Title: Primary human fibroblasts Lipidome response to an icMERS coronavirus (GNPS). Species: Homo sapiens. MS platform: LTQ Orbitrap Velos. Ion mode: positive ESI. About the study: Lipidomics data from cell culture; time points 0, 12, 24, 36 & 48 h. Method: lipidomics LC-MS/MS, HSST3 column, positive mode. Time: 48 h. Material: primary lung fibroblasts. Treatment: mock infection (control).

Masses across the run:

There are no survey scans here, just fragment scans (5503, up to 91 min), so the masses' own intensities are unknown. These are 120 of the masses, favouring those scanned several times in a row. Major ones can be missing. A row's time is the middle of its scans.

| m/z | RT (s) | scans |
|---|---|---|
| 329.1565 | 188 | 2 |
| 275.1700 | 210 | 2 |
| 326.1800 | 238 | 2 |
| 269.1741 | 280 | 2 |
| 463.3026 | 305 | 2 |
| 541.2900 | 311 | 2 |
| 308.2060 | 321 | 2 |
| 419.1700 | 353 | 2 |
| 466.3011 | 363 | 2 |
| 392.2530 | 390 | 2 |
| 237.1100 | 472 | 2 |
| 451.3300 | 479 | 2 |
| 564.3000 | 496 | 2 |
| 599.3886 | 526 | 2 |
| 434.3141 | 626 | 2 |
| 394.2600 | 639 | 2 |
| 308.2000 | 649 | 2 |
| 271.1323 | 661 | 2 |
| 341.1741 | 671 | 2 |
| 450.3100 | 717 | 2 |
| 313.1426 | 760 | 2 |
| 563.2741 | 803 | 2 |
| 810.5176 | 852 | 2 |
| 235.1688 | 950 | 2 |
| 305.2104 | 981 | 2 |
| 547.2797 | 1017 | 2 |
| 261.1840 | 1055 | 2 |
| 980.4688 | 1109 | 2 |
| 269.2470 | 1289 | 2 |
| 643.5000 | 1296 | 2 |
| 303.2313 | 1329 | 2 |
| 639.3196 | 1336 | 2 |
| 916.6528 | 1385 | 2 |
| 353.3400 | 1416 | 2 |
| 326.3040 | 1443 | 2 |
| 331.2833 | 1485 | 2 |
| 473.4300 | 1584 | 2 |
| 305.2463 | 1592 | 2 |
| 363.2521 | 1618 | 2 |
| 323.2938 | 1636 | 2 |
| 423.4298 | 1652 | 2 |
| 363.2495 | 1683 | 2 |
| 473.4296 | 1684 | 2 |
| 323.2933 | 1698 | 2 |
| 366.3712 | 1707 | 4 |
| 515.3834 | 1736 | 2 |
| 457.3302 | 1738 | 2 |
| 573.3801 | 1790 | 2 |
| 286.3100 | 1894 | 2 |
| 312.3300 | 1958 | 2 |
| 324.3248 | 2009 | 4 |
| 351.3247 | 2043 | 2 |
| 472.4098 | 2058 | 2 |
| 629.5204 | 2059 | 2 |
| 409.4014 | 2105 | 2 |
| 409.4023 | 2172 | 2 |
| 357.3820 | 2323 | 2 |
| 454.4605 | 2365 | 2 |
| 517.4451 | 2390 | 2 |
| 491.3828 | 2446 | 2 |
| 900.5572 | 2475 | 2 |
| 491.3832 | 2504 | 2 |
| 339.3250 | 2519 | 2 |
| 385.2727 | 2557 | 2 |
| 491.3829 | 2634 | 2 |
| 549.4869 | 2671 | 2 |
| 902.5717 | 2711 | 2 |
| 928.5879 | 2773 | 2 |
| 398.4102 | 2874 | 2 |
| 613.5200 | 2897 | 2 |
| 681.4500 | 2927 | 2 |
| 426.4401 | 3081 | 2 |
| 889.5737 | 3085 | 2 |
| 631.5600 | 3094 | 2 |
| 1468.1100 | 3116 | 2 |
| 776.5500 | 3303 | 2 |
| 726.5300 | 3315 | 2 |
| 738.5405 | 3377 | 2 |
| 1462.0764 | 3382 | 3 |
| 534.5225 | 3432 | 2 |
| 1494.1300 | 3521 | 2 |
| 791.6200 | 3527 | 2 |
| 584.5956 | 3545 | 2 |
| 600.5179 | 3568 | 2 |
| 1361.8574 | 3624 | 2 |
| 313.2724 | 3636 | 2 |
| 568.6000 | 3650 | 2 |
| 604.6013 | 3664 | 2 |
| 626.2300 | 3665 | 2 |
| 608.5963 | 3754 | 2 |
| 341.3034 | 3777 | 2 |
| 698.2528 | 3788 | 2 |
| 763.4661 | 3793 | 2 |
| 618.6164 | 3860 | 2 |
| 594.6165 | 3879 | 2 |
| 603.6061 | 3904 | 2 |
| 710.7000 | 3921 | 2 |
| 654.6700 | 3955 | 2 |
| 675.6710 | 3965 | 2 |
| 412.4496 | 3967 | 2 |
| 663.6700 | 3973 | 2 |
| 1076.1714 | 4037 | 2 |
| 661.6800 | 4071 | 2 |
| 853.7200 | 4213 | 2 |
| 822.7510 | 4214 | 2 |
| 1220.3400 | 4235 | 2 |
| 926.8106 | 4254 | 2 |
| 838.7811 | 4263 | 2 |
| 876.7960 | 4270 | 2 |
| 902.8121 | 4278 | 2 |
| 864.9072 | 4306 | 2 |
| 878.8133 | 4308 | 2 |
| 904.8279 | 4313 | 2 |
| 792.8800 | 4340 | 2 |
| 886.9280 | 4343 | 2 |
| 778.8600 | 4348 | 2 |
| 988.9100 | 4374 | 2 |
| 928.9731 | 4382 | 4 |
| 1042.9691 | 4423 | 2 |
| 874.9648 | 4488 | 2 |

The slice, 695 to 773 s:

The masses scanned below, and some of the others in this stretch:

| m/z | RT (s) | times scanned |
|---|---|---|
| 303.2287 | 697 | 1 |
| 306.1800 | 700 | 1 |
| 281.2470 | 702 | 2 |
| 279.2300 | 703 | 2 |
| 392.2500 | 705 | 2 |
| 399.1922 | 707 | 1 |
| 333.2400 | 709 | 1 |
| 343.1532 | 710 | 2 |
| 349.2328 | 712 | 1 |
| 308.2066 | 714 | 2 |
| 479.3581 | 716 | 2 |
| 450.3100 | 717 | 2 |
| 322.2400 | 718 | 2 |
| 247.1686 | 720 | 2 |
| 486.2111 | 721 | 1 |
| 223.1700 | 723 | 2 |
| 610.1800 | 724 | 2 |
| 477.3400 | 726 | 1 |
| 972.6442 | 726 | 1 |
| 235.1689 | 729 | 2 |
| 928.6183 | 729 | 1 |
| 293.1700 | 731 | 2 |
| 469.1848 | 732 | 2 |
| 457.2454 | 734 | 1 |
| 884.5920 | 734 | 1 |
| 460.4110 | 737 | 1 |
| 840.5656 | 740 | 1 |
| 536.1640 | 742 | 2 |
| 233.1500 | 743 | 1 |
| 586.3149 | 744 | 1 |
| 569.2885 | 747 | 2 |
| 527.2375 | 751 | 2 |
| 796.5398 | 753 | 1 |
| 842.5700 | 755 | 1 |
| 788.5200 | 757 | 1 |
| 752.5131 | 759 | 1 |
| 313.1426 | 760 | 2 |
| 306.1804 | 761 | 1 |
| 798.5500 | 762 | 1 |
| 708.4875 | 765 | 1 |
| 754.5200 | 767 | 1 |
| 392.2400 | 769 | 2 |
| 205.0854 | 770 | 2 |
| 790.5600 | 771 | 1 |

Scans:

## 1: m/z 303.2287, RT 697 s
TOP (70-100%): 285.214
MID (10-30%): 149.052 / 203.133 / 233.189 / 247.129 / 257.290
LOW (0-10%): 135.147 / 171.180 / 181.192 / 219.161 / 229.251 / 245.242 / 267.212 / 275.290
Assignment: Best ion formula, uncertain: C18H32NaO2+.

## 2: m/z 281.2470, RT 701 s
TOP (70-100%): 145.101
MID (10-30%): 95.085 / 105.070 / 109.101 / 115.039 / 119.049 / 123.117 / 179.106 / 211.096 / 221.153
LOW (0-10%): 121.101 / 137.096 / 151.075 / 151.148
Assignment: C18H33O2+; most likely C18H32O2 as [M+H]+. No structure assigned. Estimated probability 0.73.
Assigned peaks:
  95.085 C7H11+
  105.070 C8H9+
  109.101 C8H13+
  121.101 C9H13+
  123.117 C9H15+
  137.096 C9H13O+
  145.101 C11H13+
  151.148 C11H19+

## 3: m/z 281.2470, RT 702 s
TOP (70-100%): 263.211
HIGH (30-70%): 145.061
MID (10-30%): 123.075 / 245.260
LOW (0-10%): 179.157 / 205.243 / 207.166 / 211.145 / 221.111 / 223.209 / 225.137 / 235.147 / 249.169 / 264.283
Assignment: Ion formula C18H33O2+; adduct and structure open. A better scan would help confirm this. Much of the strong signal is not assigned to this ion.

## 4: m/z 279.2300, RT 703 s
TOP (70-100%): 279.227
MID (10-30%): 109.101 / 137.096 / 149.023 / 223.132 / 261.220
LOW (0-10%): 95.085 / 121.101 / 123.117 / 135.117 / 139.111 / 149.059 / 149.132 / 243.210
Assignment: Precursor loses H2O to 261.220, 2 H2O to 243.210. By mass alone: 149.132 C11H17+, 135.117 C10H15+, 123.117 C9H15+, 121.101 C9H13+, 109.101 C8H13+, 95.085 C7H11+.

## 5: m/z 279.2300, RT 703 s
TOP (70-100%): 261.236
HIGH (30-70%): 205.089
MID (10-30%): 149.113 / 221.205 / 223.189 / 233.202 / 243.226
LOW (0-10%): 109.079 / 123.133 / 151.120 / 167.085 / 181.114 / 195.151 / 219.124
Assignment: Ion formula C18H31O2+; adduct and structure open. A better scan would help confirm this. Much of the strong signal is not assigned to this ion.

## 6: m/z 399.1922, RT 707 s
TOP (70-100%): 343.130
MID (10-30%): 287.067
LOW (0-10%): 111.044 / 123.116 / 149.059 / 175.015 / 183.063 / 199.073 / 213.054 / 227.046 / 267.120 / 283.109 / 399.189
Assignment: Precursor loses C4H8 to 343.130. Candidate ion formulas, none certain: C25H28NaO3+ 0.10.

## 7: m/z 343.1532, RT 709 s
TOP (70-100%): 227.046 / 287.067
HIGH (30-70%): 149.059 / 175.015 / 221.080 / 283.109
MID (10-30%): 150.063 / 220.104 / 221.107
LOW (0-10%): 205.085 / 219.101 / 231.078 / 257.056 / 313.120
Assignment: Probably not a sample metabolite as such: calcium adduct ion, CaC14H27N2O5+. Estimated probability 0.51.

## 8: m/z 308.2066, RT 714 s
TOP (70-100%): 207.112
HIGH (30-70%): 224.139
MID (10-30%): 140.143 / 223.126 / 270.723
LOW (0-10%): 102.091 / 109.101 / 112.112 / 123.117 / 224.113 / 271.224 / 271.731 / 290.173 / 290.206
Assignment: By mass alone: 140.143 C9H18N+, 112.112 C7H14N+.

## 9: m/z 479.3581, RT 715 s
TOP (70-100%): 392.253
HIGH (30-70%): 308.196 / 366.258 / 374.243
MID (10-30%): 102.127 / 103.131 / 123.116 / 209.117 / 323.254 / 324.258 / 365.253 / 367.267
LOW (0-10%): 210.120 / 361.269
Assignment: By mass alone: 123.116 C9H15+, 102.127 C6H16N+.

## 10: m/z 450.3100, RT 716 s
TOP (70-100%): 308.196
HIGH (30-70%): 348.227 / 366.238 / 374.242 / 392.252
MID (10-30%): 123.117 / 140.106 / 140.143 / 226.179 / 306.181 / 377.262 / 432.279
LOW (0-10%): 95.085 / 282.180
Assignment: By mass alone: 140.143 C9H18N+, 123.117 C9H15+, 95.085 C7H11+.

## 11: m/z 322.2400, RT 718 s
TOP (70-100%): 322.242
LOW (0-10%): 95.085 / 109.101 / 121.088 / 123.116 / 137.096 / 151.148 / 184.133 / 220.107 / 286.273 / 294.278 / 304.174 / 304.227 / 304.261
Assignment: By mass alone: 109.101 C8H13+, 95.085 C7H11+.

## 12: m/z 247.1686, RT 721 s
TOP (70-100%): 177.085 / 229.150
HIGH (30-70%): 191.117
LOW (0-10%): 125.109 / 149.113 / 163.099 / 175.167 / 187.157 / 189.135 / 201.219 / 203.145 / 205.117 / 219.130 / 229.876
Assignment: Ion formula C16H23O2+; adduct and structure open. A better scan would help confirm this. Much of the strong signal is not assigned to this ion.

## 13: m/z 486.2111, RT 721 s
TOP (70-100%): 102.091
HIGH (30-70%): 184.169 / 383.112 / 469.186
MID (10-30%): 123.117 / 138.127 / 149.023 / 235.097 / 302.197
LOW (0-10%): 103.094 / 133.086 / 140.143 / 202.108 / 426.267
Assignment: Best ion formula, uncertain: C26H32NO8+. Estimated probability 0.59.
Assigned peaks:
  123.117 C9H15+
  133.086 C6H13O3+
  149.023 C8H5O3+
  184.169 C11H22NO+
  202.108 C9H16NO4+
  235.097 C13H15O4+
  383.112 C21H19O7+
  469.186 C26H29O8+

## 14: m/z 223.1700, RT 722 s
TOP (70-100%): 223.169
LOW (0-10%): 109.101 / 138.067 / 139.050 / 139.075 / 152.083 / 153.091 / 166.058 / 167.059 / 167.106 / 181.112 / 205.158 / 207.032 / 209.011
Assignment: Likely siloxane background ion. Estimated probability 0.95.

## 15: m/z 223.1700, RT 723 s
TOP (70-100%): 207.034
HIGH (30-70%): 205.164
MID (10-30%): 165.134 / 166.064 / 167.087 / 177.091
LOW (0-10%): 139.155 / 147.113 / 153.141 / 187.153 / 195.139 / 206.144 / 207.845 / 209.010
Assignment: Likely siloxane background ion. A better scan would help confirm this. Estimated probability 0.93.

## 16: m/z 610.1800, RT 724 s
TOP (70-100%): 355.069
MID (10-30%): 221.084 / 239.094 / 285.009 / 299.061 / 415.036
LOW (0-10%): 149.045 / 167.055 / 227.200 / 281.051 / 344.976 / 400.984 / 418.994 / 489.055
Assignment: Likely siloxane background ion. Estimated probability 0.95.

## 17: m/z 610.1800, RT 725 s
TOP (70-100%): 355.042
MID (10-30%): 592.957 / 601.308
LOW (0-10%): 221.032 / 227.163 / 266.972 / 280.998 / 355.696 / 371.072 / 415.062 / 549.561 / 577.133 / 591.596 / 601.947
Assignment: Likely siloxane background ion. A better scan would help confirm this. Estimated probability 0.93.

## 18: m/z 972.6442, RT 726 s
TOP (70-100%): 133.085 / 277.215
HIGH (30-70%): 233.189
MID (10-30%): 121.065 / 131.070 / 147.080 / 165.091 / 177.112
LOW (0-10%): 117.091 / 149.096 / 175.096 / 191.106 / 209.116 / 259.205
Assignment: C48H94NO18+; most likely C48H90O18 as [M+NH4]+. No structure assigned. Estimated probability 0.71.
Assigned peaks:
  117.091 C6H13O2+
  121.065 C8H9O+
  131.070 C6H11O3+
  133.085 C6H13O3+
  147.080 C10H11O+
  149.096 C10H13O+
  165.091 C10H13O2+
  175.096 C8H15O4+
  177.112 C8H17O4+
  191.106 C12H15O2+
  209.116 C12H17O3+
  233.189 C16H25O+
  259.205 C18H27O+
  277.215 C18H29O2+
Ranked candidates for C48H90O18 [M+NH4]+:
  CC(C)(C)CC(C)(C)c1ccc(OCCOCCOCCOCCOCCOCCOCCOCCOCCOCCOCCOCCOCCOCCOCCOCCOCCO)cc1: 0.20
  CCCCCCCCc1ccc(OCCOCCOCCOCCOCCOCCOCCOCCOCCOCCOCCOCCOCCOCCOCCOCCOCCO)cc1: 0.18
  not listed: 0.62

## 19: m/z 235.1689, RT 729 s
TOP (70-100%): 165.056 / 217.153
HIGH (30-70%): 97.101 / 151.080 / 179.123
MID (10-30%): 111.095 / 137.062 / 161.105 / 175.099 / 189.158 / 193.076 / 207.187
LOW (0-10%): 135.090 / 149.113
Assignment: Ion formula C15H23O2+; adduct and structure open. A better scan would help confirm this. Much of the strong signal is not assigned to this ion.

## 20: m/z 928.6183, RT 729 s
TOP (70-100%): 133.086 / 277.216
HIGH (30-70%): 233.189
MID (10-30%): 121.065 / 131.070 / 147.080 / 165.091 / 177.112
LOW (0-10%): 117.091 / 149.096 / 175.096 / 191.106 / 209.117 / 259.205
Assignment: C46H90NO17+; most likely C46H86O17 as [M+NH4]+. No structure assigned. Estimated probability 0.76.
Assigned peaks:
  117.091 C6H13O2+
  121.065 C8H9O+
  131.070 C6H11O3+
  133.086 C6H13O3+
  147.080 C10H11O+
  149.096 C10H13O+
  165.091 C10H13O2+
  175.096 C8H15O4+
  177.112 C8H17O4+
  191.106 C12H15O2+
  209.117 C12H17O3+
  233.189 C16H25O+
  259.205 C18H27O+
  277.216 C18H29O2+
Ranked candidates for C46H86O17 [M+NH4]+:
  CC(C)(C)CC(C)(C)c1ccc(OCCOCCOCCOCCOCCOCCOCCOCCOCCOCCOCCOCCOCCOCCOCCOCCO)cc1: 0.27
  CCCCCCCCc1ccc(OCCOCCOCCOCCOCCOCCOCCOCCOCCOCCOCCOCCOCCOCCOCCOCCO)cc1: 0.13
  not listed: 0.60

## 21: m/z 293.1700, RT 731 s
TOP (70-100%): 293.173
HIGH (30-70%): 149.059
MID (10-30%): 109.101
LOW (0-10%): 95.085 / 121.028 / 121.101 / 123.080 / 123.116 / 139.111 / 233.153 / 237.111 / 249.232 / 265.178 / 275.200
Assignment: Candidate ion formulas, none certain: C12H25N2O6+ 0.55. The first would be C12H24N2O6 as [M+H]+. If C12H25N2O6+: fragments: 149.059 C9H9O2+, 139.111 C9H15O+, 123.116 C9H15+, 123.080 C8H11O+, 121.101 C9H13+, 121.028 C7H5O2+, 109.101 C8H13+, 95.085 C7H11+.

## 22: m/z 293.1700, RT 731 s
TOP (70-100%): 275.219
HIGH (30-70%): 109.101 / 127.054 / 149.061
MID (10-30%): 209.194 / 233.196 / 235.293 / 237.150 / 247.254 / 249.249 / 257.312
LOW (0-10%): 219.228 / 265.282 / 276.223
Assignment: By mass alone: 109.101 C8H13+.

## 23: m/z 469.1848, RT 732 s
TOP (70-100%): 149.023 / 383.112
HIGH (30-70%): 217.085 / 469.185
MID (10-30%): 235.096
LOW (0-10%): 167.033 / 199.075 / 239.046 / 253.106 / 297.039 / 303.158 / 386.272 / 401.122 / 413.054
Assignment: Best ion formula, uncertain: C26H29O8+. Estimated probability 0.58.
Assigned peaks:
  149.023 C8H5O3+
  199.075 C13H11O2+
  217.085 C13H13O3+
  235.096 C13H15O4+
  303.158 C18H23O4+
  383.112 C21H19O7+
  469.185 precursor

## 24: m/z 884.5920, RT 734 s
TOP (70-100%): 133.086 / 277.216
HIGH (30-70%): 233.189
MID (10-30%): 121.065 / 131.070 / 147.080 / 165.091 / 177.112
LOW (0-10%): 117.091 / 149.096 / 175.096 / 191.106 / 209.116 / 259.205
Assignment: C44H86NO16+; most likely C44H82O16 as [M+NH4]+. No structure assigned. Estimated probability 0.72.
Assigned peaks:
  117.091 C6H13O2+
  121.065 C8H9O+
  131.070 C6H11O3+
  133.086 C6H13O3+
  147.080 C10H11O+
  149.096 C10H13O+
  165.091 C10H13O2+
  175.096 C8H15O4+
  177.112 C8H17O4+
  191.106 C12H15O2+
  209.116 C12H17O3+
  233.189 C16H25O+
  259.205 C18H27O+
  277.216 C18H29O2+
Ranked candidates for C44H82O16 [M+NH4]+:
  CC(C)(C)CC(C)(C)c1ccc(OCCOCCOCCOCCOCCOCCOCCOCCOCCOCCOCCOCCOCCOCCOCCO)cc1: 0.31
  CCCCCCCCc1ccc(OCCOCCOCCOCCOCCOCCOCCOCCOCCOCCOCCOCCOCCOCCOCCO)cc1: 0.12
  not listed: 0.57

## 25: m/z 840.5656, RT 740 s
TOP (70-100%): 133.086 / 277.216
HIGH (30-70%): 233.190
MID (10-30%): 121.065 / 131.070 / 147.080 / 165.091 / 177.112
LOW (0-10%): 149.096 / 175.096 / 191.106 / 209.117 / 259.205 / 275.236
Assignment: [M+NH4]+ of C42H78O15; a weak lead is Triton X-100.14, CC(C)(C)CC(C)(C)c1ccc(OCCOCCOCCOCCOCCOCCOCCOCCOCCOCCOCCOCCOCCOCCO)cc1 or something close to it. Estimated probability 0.51.
Assigned peaks:
  121.065 C8H9O+
  131.070 C6H11O3+
  133.086 C6H13O3+
  147.080 C10H11O+
  149.096 C10H13O+
  165.091 C10H13O2+
  175.096 C8H15O4+
  177.112 C8H17O4+
  191.106 C12H15O2+
  209.117 C12H17O3+
  233.190 C16H25O+
  259.205 C18H27O+
  275.236 C19H31O+
  277.216 C18H29O2+
Ranked candidates for C42H78O15 [M+NH4]+:
  Triton X-100.14, CC(C)(C)CC(C)(C)c1ccc(OCCOCCOCCOCCOCCOCCOCCOCCOCCOCCOCCOCCOCCOCCO)cc1: 0.35
  CCCCCCCCc1ccc(OCCOCCOCCOCCOCCOCCOCCOCCOCCOCCOCCOCCOCCOCCO)cc1: 0.15
  not listed: 0.50

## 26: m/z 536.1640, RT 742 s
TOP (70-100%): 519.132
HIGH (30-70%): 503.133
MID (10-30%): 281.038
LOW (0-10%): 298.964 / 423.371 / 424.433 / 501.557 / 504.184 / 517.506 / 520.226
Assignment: Likely siloxane background ion. A better scan would help confirm this. Estimated probability 0.93.

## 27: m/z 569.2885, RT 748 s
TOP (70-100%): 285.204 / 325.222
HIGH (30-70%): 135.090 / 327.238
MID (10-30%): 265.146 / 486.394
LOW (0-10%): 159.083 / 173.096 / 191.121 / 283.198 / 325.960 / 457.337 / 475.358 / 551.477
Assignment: Best ion formula, uncertain: C36H41O6+. A better scan would help confirm this. Much of the strong signal is not assigned to this ion.

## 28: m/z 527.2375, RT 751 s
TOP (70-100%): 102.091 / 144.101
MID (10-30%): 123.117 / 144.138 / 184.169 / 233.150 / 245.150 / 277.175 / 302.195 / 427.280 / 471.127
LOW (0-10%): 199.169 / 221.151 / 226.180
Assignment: By mass alone: 123.117 C9H15+, 102.091 C5H12NO+. Candidate ion formulas, none certain: C28H35N2O8+ 0.14.

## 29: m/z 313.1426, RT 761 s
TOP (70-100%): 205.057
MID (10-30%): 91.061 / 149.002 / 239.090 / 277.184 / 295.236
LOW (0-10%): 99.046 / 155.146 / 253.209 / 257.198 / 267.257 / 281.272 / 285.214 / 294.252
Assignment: Ion formula C19H21O4+; adduct and structure open. A better scan would help confirm this. Much of the strong signal is not assigned to this ion.

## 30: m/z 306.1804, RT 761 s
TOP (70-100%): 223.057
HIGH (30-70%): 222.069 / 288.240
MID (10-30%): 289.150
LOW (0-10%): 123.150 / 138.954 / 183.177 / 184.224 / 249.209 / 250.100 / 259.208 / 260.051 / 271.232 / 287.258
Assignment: Best ion formula, uncertain: C16H24N3O3+. A better scan would help confirm this. Much of the strong signal is not assigned to this ion.

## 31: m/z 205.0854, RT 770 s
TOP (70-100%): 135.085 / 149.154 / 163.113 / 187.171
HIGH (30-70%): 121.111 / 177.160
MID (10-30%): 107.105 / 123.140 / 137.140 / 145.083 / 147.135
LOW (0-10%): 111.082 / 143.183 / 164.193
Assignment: Best ion formula, uncertain: C12H13O3+. A better scan would help confirm this. Much of the strong signal is not assigned to this ion.

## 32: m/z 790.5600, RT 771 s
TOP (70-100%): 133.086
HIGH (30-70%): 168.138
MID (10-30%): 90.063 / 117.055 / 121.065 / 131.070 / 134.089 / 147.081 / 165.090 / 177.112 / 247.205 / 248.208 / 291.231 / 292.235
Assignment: By mass alone: 131.070 C6H11O3+, 121.065 C8H9O+, 117.055 C5H9O3+.

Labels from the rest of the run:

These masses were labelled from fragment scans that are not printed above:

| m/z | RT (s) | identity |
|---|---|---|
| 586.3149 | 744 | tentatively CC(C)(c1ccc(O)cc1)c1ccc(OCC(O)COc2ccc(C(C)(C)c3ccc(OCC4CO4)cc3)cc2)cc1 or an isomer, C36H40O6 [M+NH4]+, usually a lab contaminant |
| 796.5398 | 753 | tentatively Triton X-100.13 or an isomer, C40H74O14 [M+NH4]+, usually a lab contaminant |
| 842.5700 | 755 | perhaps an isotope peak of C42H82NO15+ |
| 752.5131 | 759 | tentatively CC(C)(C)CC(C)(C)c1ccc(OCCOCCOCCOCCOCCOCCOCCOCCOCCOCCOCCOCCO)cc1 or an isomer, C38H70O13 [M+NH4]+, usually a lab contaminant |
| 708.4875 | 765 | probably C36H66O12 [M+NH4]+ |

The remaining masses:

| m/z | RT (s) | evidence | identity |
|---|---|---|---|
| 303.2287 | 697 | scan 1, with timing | probably [M+Na]+ of the molecule that gives 281.2470 (C18H32O2) |
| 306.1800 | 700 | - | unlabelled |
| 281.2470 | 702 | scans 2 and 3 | probably C18H32O2 [M+H]+ |
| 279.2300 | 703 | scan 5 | probably C18H31O2+ (the spectrum may be mixed) |
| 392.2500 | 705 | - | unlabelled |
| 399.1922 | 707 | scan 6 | unlabelled |
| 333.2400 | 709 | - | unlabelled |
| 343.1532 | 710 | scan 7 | probably a calcium adduct ion |
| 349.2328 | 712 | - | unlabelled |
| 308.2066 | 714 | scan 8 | unlabelled |
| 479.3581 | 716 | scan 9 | unlabelled |
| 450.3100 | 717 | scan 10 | unlabelled |
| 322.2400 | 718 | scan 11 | unlabelled |
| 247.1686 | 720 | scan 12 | probably C16H23O2+ (the spectrum may be mixed) |
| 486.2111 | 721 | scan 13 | tentatively C26H32NO8+ |
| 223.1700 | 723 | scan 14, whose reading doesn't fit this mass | unlabelled |
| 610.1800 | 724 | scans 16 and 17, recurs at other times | probably a siloxane background ion (perhaps background, or a peak's tail) |
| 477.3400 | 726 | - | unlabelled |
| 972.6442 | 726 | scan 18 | probably C48H90O18 [M+NH4]+ |
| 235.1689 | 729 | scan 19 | probably C15H23O2+ (the spectrum may be mixed) |
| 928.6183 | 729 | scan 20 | probably C46H86O17 [M+NH4]+ |
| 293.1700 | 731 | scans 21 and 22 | unlabelled |
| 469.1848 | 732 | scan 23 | tentatively C26H29O8+ |
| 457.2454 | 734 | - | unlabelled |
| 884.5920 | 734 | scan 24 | probably C44H82O16 [M+NH4]+ |
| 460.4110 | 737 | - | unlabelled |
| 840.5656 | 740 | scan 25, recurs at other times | tentatively Triton X-100.14 or an isomer, C42H78O15 [M+NH4]+, usually a lab contaminant (perhaps background, or a peak's tail) |
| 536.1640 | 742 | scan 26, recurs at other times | probably a siloxane background ion (perhaps background, or a peak's tail) |
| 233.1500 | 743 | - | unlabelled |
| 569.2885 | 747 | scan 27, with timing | probably [M+H]+ of the molecule that gives 586.3149 (C36H40O6), usually a lab contaminant |
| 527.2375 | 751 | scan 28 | unlabelled |
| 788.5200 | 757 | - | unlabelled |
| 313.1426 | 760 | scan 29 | probably C19H21O4+ (the spectrum may be mixed) |
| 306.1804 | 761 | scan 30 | tentatively C16H24N3O3+ (the spectrum may be mixed) |
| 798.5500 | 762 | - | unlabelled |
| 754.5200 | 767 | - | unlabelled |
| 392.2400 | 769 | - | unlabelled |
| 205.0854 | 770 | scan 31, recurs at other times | tentatively C12H13O3+ (the spectrum may be mixed) (perhaps background, or a peak's tail) |
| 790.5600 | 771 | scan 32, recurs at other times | unlabelled (perhaps background, or a peak's tail) |

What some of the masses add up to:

- At 702 s, 2 masses probably come from one molecule, C18H32O2: 281.2470 [M+H]+ and 303.2287 [M+Na]+.
- At 744 s, 2 masses probably come from one molecule, tentatively CC(C)(c1ccc(O)cc1)c1ccc(OCC(O)COc2ccc(C(C)(C)c3ccc(OCC4CO4)cc3)cc2)cc1 or an isomer (C36H40O6), usually a lab contaminant: 586.3149 [M+NH4]+ and 569.2885 [M+H]+.